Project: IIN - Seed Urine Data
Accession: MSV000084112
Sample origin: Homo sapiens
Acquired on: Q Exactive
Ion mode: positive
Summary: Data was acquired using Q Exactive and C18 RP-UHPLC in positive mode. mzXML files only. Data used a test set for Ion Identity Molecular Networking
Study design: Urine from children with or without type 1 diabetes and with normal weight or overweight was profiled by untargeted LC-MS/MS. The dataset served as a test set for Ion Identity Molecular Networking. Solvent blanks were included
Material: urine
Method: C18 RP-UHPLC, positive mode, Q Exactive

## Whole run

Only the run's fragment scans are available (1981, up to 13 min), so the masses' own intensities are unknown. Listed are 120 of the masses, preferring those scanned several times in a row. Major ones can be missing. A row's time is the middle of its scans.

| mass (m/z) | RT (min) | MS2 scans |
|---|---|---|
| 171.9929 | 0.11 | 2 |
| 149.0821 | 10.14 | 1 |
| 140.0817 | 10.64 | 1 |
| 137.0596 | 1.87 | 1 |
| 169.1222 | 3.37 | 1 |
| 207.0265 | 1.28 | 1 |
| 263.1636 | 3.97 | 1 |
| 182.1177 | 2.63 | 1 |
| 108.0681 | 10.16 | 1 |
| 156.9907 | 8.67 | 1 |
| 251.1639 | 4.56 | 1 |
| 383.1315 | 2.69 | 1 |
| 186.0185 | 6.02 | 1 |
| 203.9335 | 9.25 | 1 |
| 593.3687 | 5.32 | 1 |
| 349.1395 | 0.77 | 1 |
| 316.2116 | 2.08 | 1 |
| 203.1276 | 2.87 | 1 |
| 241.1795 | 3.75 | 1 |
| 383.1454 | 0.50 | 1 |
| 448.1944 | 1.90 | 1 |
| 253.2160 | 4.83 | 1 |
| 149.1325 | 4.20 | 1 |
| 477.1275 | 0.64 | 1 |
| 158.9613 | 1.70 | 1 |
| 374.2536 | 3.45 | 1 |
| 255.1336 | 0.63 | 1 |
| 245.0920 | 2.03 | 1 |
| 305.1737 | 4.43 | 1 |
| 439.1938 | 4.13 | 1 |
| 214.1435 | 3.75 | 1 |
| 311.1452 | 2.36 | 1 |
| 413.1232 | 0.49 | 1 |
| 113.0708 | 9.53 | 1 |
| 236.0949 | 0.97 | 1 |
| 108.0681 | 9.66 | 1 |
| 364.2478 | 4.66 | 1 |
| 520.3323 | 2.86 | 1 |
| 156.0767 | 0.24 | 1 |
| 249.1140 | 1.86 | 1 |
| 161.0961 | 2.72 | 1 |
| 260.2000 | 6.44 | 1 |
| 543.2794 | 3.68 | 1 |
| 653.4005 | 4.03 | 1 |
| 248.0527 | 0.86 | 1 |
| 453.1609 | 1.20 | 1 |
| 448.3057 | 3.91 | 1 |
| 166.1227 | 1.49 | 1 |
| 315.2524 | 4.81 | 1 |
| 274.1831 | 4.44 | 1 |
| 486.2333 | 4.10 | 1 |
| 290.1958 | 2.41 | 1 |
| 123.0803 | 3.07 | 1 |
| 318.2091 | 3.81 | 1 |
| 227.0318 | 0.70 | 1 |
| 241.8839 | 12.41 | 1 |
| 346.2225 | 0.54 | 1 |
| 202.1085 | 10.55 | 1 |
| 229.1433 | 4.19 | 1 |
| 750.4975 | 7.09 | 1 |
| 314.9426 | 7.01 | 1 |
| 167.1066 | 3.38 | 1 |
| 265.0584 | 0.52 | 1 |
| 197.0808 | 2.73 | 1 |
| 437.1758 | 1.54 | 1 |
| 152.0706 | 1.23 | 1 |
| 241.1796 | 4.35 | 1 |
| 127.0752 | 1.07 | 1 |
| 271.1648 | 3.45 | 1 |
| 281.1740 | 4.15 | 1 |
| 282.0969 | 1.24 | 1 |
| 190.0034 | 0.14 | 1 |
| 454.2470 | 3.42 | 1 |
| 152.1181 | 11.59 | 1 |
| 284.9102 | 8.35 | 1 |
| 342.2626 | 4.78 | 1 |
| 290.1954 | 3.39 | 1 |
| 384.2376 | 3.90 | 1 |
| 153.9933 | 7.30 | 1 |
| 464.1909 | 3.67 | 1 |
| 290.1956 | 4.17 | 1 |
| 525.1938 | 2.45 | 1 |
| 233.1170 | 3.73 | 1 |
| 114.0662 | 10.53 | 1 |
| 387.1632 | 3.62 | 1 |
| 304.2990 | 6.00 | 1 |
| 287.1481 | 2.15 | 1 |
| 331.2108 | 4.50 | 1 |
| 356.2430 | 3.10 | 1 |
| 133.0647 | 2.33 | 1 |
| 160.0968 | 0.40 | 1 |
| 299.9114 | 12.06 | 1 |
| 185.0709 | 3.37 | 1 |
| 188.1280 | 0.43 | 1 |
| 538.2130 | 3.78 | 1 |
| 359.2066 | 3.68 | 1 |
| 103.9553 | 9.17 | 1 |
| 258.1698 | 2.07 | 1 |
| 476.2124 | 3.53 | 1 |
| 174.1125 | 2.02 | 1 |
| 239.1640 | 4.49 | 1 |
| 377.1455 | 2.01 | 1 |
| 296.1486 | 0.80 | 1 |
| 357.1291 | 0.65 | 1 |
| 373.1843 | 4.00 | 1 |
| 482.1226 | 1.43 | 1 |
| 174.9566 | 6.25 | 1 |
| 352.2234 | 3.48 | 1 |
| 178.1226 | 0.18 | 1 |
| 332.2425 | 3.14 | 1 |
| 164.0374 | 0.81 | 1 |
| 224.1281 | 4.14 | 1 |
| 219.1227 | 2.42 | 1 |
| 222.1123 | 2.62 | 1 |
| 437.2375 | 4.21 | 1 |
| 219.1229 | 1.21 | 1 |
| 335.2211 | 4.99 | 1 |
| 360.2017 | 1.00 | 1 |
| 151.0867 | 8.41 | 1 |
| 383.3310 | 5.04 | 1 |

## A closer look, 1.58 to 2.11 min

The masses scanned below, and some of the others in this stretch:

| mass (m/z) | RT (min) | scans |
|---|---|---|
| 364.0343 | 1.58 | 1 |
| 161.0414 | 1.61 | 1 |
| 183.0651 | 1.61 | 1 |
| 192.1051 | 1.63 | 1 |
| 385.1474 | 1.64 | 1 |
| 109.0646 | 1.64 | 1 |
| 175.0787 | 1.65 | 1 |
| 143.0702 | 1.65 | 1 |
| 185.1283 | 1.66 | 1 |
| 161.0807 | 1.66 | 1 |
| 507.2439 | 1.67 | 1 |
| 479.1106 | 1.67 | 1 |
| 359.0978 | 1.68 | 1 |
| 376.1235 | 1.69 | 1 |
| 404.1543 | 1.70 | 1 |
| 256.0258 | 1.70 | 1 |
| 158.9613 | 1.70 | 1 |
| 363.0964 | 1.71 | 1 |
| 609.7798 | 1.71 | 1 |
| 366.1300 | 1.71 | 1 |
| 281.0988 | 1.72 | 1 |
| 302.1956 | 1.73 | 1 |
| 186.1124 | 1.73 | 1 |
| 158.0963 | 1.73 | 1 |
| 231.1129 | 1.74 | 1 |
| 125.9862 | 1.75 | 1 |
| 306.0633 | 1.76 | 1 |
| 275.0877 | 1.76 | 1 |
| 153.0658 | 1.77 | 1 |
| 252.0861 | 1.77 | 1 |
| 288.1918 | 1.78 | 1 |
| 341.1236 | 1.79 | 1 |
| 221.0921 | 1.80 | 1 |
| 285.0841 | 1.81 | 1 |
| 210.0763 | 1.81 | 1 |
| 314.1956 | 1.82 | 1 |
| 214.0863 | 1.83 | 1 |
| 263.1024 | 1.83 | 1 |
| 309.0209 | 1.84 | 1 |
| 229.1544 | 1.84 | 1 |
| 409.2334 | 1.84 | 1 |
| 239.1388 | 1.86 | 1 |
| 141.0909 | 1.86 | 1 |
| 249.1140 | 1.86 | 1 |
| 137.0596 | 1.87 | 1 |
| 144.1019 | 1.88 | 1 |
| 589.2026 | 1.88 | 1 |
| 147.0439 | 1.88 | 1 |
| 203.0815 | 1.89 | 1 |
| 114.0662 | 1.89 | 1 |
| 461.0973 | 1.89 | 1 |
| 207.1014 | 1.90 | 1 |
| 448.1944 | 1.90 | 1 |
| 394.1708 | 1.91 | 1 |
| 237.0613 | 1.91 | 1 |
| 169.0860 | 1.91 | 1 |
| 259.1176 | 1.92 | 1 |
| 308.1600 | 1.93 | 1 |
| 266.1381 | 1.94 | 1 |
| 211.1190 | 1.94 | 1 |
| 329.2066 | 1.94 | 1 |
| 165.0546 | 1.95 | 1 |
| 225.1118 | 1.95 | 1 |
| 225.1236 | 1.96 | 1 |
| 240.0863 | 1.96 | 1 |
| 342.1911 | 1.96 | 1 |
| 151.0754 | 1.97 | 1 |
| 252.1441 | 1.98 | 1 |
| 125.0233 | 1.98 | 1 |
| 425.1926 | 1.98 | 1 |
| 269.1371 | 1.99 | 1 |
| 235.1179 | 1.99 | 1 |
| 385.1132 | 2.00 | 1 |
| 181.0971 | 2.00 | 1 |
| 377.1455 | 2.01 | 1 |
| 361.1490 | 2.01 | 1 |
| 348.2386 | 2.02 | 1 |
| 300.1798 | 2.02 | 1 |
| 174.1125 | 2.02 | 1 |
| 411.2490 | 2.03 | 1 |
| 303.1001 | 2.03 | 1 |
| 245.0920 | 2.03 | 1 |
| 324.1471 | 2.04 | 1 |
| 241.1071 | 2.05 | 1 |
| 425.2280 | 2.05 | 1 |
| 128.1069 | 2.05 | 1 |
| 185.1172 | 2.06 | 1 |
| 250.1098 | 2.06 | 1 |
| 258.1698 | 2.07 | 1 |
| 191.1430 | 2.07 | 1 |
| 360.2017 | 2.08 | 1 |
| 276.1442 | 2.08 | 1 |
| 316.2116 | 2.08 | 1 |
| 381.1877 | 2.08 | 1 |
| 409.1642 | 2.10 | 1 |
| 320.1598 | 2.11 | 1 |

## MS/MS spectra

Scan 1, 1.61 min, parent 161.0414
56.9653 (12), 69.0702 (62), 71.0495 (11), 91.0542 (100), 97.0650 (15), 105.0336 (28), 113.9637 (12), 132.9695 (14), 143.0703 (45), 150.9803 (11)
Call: No confident formula. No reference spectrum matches.

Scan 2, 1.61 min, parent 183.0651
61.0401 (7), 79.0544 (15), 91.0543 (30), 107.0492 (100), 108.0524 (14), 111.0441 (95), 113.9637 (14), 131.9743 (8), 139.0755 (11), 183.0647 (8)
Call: Peaks explained: 111.0441 C6H7O2+, 107.0492 C7H7O+. Composition C9H11O4+; not identified further. (p = 1.00)

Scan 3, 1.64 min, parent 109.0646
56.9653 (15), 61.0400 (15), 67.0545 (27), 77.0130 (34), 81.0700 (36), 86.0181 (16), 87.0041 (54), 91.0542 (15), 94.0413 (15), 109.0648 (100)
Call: Mass differences fit H2O to 91.0542, CO to 81.0700, C2H2O to 67.0545. Fragments: 91.0542 C7H7+, 81.0700 C6H9+, 67.0545 C5H7+. Ion C7H9O+, likely [M+H]+ of C7H8O; structure open.

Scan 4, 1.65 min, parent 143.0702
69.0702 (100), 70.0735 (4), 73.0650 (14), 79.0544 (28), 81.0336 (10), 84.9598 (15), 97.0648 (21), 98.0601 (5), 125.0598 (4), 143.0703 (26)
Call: Composition C7H11O3+; not identified further. (p = 1.00)

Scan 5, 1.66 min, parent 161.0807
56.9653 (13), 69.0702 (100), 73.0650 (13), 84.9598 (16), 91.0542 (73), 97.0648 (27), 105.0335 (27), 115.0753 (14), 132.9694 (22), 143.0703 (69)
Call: Ion C7H13O4+, likely [M+H]+ of C7H12O4; structure open. (p = 0.90).
Chance of each structure for C7H12O4 [M+H]+: pimelic acid, O=C(O)CCCCCC(=O)O, p=0.22; other, p=0.78

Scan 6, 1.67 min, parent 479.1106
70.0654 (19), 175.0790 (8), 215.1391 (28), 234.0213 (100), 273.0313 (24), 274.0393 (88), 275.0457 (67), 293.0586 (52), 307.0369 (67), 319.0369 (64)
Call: Small ions: 70.0654 C4H8N+. Possible markers: 70.0654 (proline immonium). No confident formula. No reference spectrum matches.

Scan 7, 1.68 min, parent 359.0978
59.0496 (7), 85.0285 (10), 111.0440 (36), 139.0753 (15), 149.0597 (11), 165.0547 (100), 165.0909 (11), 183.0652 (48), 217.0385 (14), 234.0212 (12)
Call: Mass differences fit C6H8O6 to 183.0652. Fragments: 183.0652 C9H11O4+, 165.0547 C9H9O3+, 139.0753 C8H11O2+, 111.0440 C6H7O2+. Ion C15H19O10+, likely [M+H]+ of C15H18O10; structure open. (p = 0.76)

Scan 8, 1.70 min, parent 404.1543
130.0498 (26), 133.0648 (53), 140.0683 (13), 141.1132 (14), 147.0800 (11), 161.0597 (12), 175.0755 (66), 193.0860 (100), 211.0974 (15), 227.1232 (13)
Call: Composition C17H26NO10+; not identified further. (p = 1.00)

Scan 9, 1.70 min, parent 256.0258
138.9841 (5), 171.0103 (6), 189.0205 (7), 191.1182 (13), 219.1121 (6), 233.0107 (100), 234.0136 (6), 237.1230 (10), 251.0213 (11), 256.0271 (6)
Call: Probably not a sample metabolite as such: iron adduct ion, FeC9H14NO4+. (p = 0.76)

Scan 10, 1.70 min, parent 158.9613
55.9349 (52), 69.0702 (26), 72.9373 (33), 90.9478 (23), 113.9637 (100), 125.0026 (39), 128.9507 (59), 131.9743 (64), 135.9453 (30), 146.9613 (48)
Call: Reads as salt cluster ion. (p = 0.80)

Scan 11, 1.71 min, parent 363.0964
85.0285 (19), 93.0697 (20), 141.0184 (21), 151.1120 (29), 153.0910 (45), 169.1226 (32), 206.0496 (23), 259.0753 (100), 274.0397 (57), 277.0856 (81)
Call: Small ions: 169.1226 C10H17O2+, 151.1120 C10H15O+, 141.0184 C6H5O4+, 93.0697 C7H9+, 85.0285 C4H5O2+. No confident formula. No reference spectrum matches.

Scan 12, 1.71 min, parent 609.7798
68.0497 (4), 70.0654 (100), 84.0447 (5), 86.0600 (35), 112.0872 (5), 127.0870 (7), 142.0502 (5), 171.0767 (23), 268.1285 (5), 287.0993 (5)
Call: Small ions: 171.0767 C7H11N2O3+, 142.0502 C6H8NO3+, 127.0870 C6H11N2O+, 86.0600 C4H8NO+, 70.0654 C4H8N+. Possible markers: 70.0654 (proline immonium). No confident formula. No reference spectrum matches.

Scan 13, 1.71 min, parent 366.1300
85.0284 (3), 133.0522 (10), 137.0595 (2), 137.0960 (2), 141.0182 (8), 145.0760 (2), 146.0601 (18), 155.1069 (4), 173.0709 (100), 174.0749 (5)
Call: Fragment formulas: 173.0709 C10H9N2O+, 146.0601 C9H8NO+. Ion C16H20N3O7+, likely [M+NH4]+ of C16H16N2O7; structure open. (p = 0.95). Class: Organooxygen compounds.
Chance of each structure for C16H16N2O7 [M+NH4]+: N#CCc1c[nH]c2cccc(OC3OC(C(=O)O)C(O)C(O)C3O)c12 (in silico), p=0.07; N#CCc1c[nH]c2cc(OC3OC(C(=O)O)C(O)C(O)C3O)ccc12 (in silico), p=0.06; other, p=0.87

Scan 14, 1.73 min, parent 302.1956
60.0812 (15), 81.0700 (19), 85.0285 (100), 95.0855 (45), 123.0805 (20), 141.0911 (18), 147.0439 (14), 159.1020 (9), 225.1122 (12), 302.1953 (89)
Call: Peaks explained: 95.0855 C7H11+, 85.0285 C4H5O2+. Lipid: CAR 8:1;O (C15H27NO5, [M+H]+).

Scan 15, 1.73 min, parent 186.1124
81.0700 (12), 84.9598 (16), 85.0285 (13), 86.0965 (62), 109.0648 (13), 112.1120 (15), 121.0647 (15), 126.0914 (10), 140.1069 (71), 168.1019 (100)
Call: Fragment formulas: 168.1019 C9H14NO2+, 140.1069 C8H14NO+, 86.0965 C5H12N+. Ion C9H16NO3+, likely [M+H]+ of C9H15NO3; structure open. (p = 0.74)

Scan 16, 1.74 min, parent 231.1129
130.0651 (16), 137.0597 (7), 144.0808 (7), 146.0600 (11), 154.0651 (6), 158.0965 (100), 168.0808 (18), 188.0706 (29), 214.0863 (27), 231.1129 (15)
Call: [M+H]+, C13H14N2O2, CC1NC(C(=O)O)Cc2c1[nH]c1ccccc21, Tetrahydroharman-3-carboxylic acid [level 2]. Class: Alkaloids and derivatives > Harmala alkaloids.

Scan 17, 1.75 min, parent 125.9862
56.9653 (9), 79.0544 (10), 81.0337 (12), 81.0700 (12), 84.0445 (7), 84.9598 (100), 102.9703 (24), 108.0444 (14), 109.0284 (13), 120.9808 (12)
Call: Probably not a sample metabolite as such: calcium adduct ion, CaC3H4NO2+. (p = 0.65)

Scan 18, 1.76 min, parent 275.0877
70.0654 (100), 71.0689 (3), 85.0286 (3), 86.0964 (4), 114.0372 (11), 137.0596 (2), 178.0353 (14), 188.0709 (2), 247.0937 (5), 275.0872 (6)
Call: Small ions: 70.0654 C4H8N+. Possible markers: 70.0654 (proline immonium). Tentative formulas, best first: C11H19N2O2S2+, score 0.68; C10H15N2O7+, score 0.14. If right, neutral C11H18N2O2S2, [M+H]+. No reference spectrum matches.

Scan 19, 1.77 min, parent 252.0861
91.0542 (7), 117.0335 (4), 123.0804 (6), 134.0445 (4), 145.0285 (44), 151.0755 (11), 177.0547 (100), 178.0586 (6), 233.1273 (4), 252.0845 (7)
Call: Composition C12H14NO5+; not identified further. (p = 0.99)

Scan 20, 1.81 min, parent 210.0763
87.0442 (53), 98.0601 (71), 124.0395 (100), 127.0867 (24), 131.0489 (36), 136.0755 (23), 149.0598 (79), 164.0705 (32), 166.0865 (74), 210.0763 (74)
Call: Tentative composition C10H12NO4+. (p = 0.76)

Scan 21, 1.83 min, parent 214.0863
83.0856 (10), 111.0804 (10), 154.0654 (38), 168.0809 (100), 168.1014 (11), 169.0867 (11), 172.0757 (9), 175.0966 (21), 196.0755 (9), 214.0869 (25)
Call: Appears at about the same time as scan 16, and the two masses fit one molecule, C13H14N2O2, as [M+H]+ there and [M+H-NH3]+ here. The ion is then C13H12NO2+.

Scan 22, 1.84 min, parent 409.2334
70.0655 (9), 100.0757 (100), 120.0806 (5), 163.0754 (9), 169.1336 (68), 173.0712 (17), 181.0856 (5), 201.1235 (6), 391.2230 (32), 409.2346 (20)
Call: Fragment formulas: 391.2230 C21H31N2O5+, 173.0712 C10H9N2O+, 169.1336 C9H17N2O+, 100.0757 C5H10NO+. Best formula C21H32N2O6 as [M+H]+; not identified further.

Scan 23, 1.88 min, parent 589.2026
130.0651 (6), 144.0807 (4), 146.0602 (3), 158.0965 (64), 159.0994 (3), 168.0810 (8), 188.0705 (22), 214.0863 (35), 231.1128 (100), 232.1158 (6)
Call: Small ions: 158.0965 C11H12N+, 130.0651 C9H8N+. No confident formula. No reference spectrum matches.

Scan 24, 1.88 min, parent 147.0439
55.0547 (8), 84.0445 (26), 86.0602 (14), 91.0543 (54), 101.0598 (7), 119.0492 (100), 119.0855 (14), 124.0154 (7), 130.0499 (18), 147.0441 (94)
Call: Fragment formulas: 119.0492 C8H7O+, 91.0543 C7H7+. Composition C9H7O2+; not identified further. (p = 1.00)

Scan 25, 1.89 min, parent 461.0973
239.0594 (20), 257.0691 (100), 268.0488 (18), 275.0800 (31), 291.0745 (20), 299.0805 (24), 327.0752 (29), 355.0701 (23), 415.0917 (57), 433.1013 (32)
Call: Mass differences fit CH2O2 to 415.0917. No confident formula. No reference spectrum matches.

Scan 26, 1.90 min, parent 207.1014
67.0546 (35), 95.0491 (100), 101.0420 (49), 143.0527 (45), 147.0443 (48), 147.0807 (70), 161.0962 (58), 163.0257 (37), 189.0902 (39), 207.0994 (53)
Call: Mass differences fit H2O to 189.0902, CH2O2 to 161.0962, C2H4O2 to 147.0807. Small ions: 95.0491 C6H7O+, 67.0546 C5H7+. Tentative formulas, best first: C12H15O3+, score 0.79. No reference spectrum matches.

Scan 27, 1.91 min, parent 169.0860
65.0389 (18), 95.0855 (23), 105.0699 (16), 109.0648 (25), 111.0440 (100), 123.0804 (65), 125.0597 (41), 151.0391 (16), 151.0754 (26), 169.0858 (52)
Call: Ion C9H13O3+, likely [M+H]+ of C9H12O3; structure open. (p = 0.85)

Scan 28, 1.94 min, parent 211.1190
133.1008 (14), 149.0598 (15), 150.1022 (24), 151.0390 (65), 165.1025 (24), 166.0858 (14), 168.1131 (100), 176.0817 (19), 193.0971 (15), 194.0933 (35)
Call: Mass differences fit NH3 to 194.0933, H2O + NH3 to 176.0817, HNCO to 168.1131. Tentative composition C9H15N4O2+. Another ion of the same compound would help confirm this. (p = 0.54)

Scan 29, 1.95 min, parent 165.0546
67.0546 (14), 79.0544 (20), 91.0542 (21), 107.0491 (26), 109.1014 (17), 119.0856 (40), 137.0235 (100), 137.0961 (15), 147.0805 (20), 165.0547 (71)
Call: Mass differences fit C2H4 to 137.0235, C2H2O3 to 91.0542, C3H2O3 to 79.0544. Small ions: 107.0491 C7H7O+, 91.0542 C7H7+, 79.0544 C6H7+, 67.0546 C5H7+. Possible markers: 91.0542 (benzyl or tropylium). No confident formula. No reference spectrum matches.

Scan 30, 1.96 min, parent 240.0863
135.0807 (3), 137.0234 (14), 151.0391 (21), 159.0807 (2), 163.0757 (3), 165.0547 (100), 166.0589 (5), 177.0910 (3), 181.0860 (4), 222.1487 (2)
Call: Peaks explained: 165.0547 C9H9O3+, 151.0391 C8H7O3+, 137.0234 C7H5O3+. Composition C11H14NO5+; not identified further. (p = 0.97) Class: Carboxylic acids and derivatives.

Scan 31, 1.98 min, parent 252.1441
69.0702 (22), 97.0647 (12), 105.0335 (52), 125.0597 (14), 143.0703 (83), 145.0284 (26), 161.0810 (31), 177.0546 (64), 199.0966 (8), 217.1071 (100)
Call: Ion C10H22NO6+, likely [M+NH4]+ of C10H18O6; structure open. (p = 0.99). Class: Hydroxy acids and derivatives.
Chance of each structure for C10H18O6 [M+NH4]+: 7-(2,3-dihydroxypropoxy)-7-oxoheptanoic acid, O=C(O)CCCCCC(=O)OCC(O)CO (in silico), p=0.07; O=C(O)CCCCCC(=O)OC(CO)CO (in silico), p=0.03; other, p=0.90

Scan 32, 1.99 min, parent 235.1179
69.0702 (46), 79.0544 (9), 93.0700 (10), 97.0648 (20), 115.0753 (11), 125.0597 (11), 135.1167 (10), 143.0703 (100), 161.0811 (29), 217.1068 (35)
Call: Comes out with scan 31, and together they fit one molecule, C10H18O6, as [M+NH4]+ there and [M+H]+ here. That would make the ion C10H19O6+.
Chance of each structure for C10H18O6 [M+H]+: 7-(2,3-dihydroxypropoxy)-7-oxoheptanoic acid, O=C(O)CCCCCC(=O)OCC(O)CO (in silico), p=0.12; O=C(O)CCCCCC(=O)OC(CO)CO (in silico), p=0.05; CC(CC(C)C(=O)OC(CO)CO)C(=O)O, p=0.03; other, p=0.80

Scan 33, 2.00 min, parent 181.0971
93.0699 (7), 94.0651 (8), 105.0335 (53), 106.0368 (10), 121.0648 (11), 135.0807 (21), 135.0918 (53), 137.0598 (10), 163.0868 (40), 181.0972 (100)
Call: Composition C9H13N2O2+; not identified further. (p = 0.99)

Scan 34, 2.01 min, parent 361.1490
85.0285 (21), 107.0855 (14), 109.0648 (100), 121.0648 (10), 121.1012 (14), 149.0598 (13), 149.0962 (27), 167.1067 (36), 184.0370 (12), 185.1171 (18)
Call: Ion C16H25O9+, likely [M+H]+ of C16H24O9; structure open. (p = 0.91)

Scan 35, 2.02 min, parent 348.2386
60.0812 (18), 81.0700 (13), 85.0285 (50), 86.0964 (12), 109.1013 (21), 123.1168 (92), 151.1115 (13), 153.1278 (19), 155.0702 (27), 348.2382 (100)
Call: Assigned ions: 123.1168 C9H15+, 85.0285 C4H5O2+. Fragments are those of a acylcarnitine. Mass fits CAR 10:0;O2, C17H33NO6, as [M+H]+.

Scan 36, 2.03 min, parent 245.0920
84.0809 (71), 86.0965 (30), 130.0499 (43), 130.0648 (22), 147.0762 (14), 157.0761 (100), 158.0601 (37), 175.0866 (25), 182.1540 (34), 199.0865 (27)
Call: Peaks explained: 158.0601 C10H8NO+, 157.0761 C10H9N2+, 130.0499 C5H8NO3+. Composition C13H13N2O3+; not identified further. (p = 0.93)

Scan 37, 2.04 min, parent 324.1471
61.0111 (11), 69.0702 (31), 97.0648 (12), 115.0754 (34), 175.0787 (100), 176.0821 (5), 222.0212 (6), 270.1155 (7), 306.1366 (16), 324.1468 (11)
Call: Peaks explained: 306.1366 C13H24NO5S+, 175.0787 C8H15O2S+, 115.0754 C6H11O2+, 97.0648 C6H9O+, 69.0702 C5H9+, 61.0111 C2H5S+. Formula only (level 4): C13H25NO6S, [M+H]+.

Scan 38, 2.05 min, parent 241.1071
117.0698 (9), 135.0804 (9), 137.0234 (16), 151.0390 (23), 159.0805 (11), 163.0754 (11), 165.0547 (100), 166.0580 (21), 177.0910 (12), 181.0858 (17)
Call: Composition C12H17O5+; not identified further. (p = 1.00)

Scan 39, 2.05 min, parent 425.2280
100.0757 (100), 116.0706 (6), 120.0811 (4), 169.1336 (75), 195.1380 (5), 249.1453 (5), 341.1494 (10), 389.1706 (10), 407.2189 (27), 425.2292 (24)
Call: Fragment formulas: 407.2189 C21H31N2O6+, 169.1336 C9H17N2O+, 100.0757 C5H10NO+. Ion C21H33N2O7+; neutral C21H32N2O7, RDBE 7; structure open.

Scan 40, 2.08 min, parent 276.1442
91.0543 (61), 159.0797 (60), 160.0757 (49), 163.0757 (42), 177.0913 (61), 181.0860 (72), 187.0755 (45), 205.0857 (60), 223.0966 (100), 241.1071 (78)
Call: Composition C12H22NO6+; not identified further. (p = 0.99)

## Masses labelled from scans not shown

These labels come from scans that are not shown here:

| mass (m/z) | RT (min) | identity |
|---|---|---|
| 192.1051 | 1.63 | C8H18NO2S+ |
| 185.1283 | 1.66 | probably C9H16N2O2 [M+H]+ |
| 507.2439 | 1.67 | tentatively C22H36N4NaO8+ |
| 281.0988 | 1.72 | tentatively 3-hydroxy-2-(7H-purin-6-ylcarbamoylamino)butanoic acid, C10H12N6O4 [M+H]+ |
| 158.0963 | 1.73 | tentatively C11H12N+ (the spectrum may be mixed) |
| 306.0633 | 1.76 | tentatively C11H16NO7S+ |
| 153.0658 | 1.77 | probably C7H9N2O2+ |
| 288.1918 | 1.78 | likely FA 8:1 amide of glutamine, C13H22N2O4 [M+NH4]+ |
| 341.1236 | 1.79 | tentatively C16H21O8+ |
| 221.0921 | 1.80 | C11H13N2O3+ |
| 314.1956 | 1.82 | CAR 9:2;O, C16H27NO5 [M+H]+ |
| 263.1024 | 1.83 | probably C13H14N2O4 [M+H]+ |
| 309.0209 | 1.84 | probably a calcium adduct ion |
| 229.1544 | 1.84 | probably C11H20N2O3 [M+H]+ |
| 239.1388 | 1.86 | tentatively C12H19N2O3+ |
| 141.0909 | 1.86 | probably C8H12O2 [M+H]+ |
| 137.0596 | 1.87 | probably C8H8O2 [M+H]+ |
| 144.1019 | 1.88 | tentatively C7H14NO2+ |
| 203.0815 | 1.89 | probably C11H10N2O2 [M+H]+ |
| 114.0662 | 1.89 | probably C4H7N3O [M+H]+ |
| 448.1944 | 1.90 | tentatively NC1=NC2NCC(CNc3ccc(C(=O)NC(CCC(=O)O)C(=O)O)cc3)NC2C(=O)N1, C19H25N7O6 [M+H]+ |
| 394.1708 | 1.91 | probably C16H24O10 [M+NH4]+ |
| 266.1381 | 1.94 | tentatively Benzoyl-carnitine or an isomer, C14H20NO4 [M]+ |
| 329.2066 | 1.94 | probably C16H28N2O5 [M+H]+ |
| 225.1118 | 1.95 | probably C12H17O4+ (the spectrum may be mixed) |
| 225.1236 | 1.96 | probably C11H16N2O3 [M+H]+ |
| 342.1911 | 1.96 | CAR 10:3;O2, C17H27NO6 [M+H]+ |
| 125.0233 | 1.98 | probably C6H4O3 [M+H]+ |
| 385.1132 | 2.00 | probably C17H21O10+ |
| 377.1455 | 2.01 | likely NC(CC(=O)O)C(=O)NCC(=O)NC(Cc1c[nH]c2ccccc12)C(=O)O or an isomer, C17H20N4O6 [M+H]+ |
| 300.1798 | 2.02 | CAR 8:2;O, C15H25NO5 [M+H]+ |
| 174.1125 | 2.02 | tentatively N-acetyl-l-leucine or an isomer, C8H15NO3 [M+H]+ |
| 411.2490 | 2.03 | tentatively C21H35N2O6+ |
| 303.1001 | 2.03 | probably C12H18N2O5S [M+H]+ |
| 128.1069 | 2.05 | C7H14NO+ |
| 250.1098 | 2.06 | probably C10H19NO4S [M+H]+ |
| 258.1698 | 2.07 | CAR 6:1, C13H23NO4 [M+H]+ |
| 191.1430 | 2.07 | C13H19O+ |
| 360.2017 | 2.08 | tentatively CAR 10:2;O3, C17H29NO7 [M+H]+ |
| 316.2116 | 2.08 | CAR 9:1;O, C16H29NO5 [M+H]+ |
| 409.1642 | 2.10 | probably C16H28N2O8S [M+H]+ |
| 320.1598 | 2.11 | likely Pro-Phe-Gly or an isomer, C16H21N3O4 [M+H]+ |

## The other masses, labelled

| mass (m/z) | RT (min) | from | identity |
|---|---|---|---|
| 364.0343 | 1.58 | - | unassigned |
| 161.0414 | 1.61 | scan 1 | unassigned |
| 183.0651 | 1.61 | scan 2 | C9H11O4+ |
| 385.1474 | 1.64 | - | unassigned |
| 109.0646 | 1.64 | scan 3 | probably C7H8O [M+H]+ |
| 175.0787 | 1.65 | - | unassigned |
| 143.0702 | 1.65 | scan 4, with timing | probably [M+H-H2O]+ of the molecule that gives 161.0807 (C7H12O4) |
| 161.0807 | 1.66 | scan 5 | probably C7H12O4 [M+H]+ |
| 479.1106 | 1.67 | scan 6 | unassigned |
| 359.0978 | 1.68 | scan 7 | probably C15H18O10 [M+H]+ |
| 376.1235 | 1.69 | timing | probably [M+NH4]+ of the molecule that gives 359.0978 (C15H18O10) |
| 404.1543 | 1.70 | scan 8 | C17H26NO10+ |
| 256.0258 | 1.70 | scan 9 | probably an iron adduct ion |
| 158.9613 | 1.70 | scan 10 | probably a salt cluster ion |
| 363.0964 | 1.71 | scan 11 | unassigned |
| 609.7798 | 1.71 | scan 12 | unassigned |
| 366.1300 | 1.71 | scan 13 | probably C16H16N2O7 [M+NH4]+ |
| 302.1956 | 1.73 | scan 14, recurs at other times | CAR 8:1;O, C15H27NO5 [M+H]+ (perhaps background, or a peak's tail) |
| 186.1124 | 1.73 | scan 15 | probably C9H15NO3 [M+H]+ |
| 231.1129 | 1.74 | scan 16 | putatively Tetrahydroharman-3-carboxylic acid, C13H14N2O2 [M+H]+ |
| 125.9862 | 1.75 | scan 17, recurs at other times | probably a calcium adduct ion (perhaps background, or a peak's tail) |
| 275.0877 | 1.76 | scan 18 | unassigned |
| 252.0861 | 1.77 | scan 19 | C12H14NO5+ |
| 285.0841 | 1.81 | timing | probably [M+Na]+ of the molecule that gives 263.1024 (C13H14N2O4) |
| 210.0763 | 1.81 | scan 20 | tentatively C10H12NO4+ |
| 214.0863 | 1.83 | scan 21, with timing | probably [M+H-NH3]+ of the molecule that gives 231.1129 (putatively Tetrahydroharman-3-carboxylic acid) |
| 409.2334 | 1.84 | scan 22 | probably C21H32N2O6 [M+H]+ |
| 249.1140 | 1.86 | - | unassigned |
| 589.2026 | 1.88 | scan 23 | unassigned |
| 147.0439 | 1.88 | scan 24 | C9H7O2+ |
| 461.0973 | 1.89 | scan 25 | unassigned |
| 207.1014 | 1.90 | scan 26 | unassigned |
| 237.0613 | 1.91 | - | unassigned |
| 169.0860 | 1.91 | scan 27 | probably C9H12O3 [M+H]+ |
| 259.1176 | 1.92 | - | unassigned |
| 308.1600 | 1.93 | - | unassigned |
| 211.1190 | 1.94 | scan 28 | tentatively C9H15N4O2+ |
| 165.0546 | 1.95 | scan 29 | unassigned |
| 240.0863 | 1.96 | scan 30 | C11H14NO5+ |
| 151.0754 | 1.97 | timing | probably [M+H-H2O]+ of the molecule that gives 169.0860 (C9H12O3) |
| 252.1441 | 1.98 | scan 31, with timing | probably [M+NH4]+ of the molecule that gives 235.1179 (C10H18O6) |
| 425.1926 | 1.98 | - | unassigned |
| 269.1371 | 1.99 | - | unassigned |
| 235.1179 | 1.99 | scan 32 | probably C10H18O6 [M+H]+ |
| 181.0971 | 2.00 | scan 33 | C9H13N2O2+ |
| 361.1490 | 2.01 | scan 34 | probably C16H24O9 [M+H]+ |
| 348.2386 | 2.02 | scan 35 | CAR 10:0;O2, C17H33NO6 [M+H]+ |
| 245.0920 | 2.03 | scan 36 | C13H13N2O3+ |
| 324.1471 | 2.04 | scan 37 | probably C13H25NO6S [M+H]+ |
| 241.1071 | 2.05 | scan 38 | C12H17O5+ |
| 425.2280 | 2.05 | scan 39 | C21H33N2O7+ |
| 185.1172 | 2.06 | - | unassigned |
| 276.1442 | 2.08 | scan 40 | C12H22NO6+ |
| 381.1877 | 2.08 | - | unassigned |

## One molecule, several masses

- At 1.66 min, 2 masses probably come from one molecule, C7H12O4: 161.0807 [M+H]+ and 143.0702 [M+H-H2O]+.
- At 1.68 min, 2 masses probably come from one molecule, C15H18O10: 359.0978 [M+H]+ and 376.1235 [M+NH4]+.
- At 1.74 min, 2 masses probably come from one molecule, putatively Tetrahydroharman-3-carboxylic acid (C13H14N2O2): 231.1129 [M+H]+ and 214.0863 [M+H-NH3]+.
- At 1.83 min, 2 masses probably come from one molecule, C13H14N2O4: 263.1024 [M+H]+ and 285.0841 [M+Na]+.
- At 1.91 min, 2 masses probably come from one molecule, C9H12O3: 169.0860 [M+H]+ and 151.0754 [M+H-H2O]+.
- At 1.99 min, 2 masses probably come from one molecule, C10H18O6: 235.1179 [M+H]+ and 252.1441 [M+NH4]+.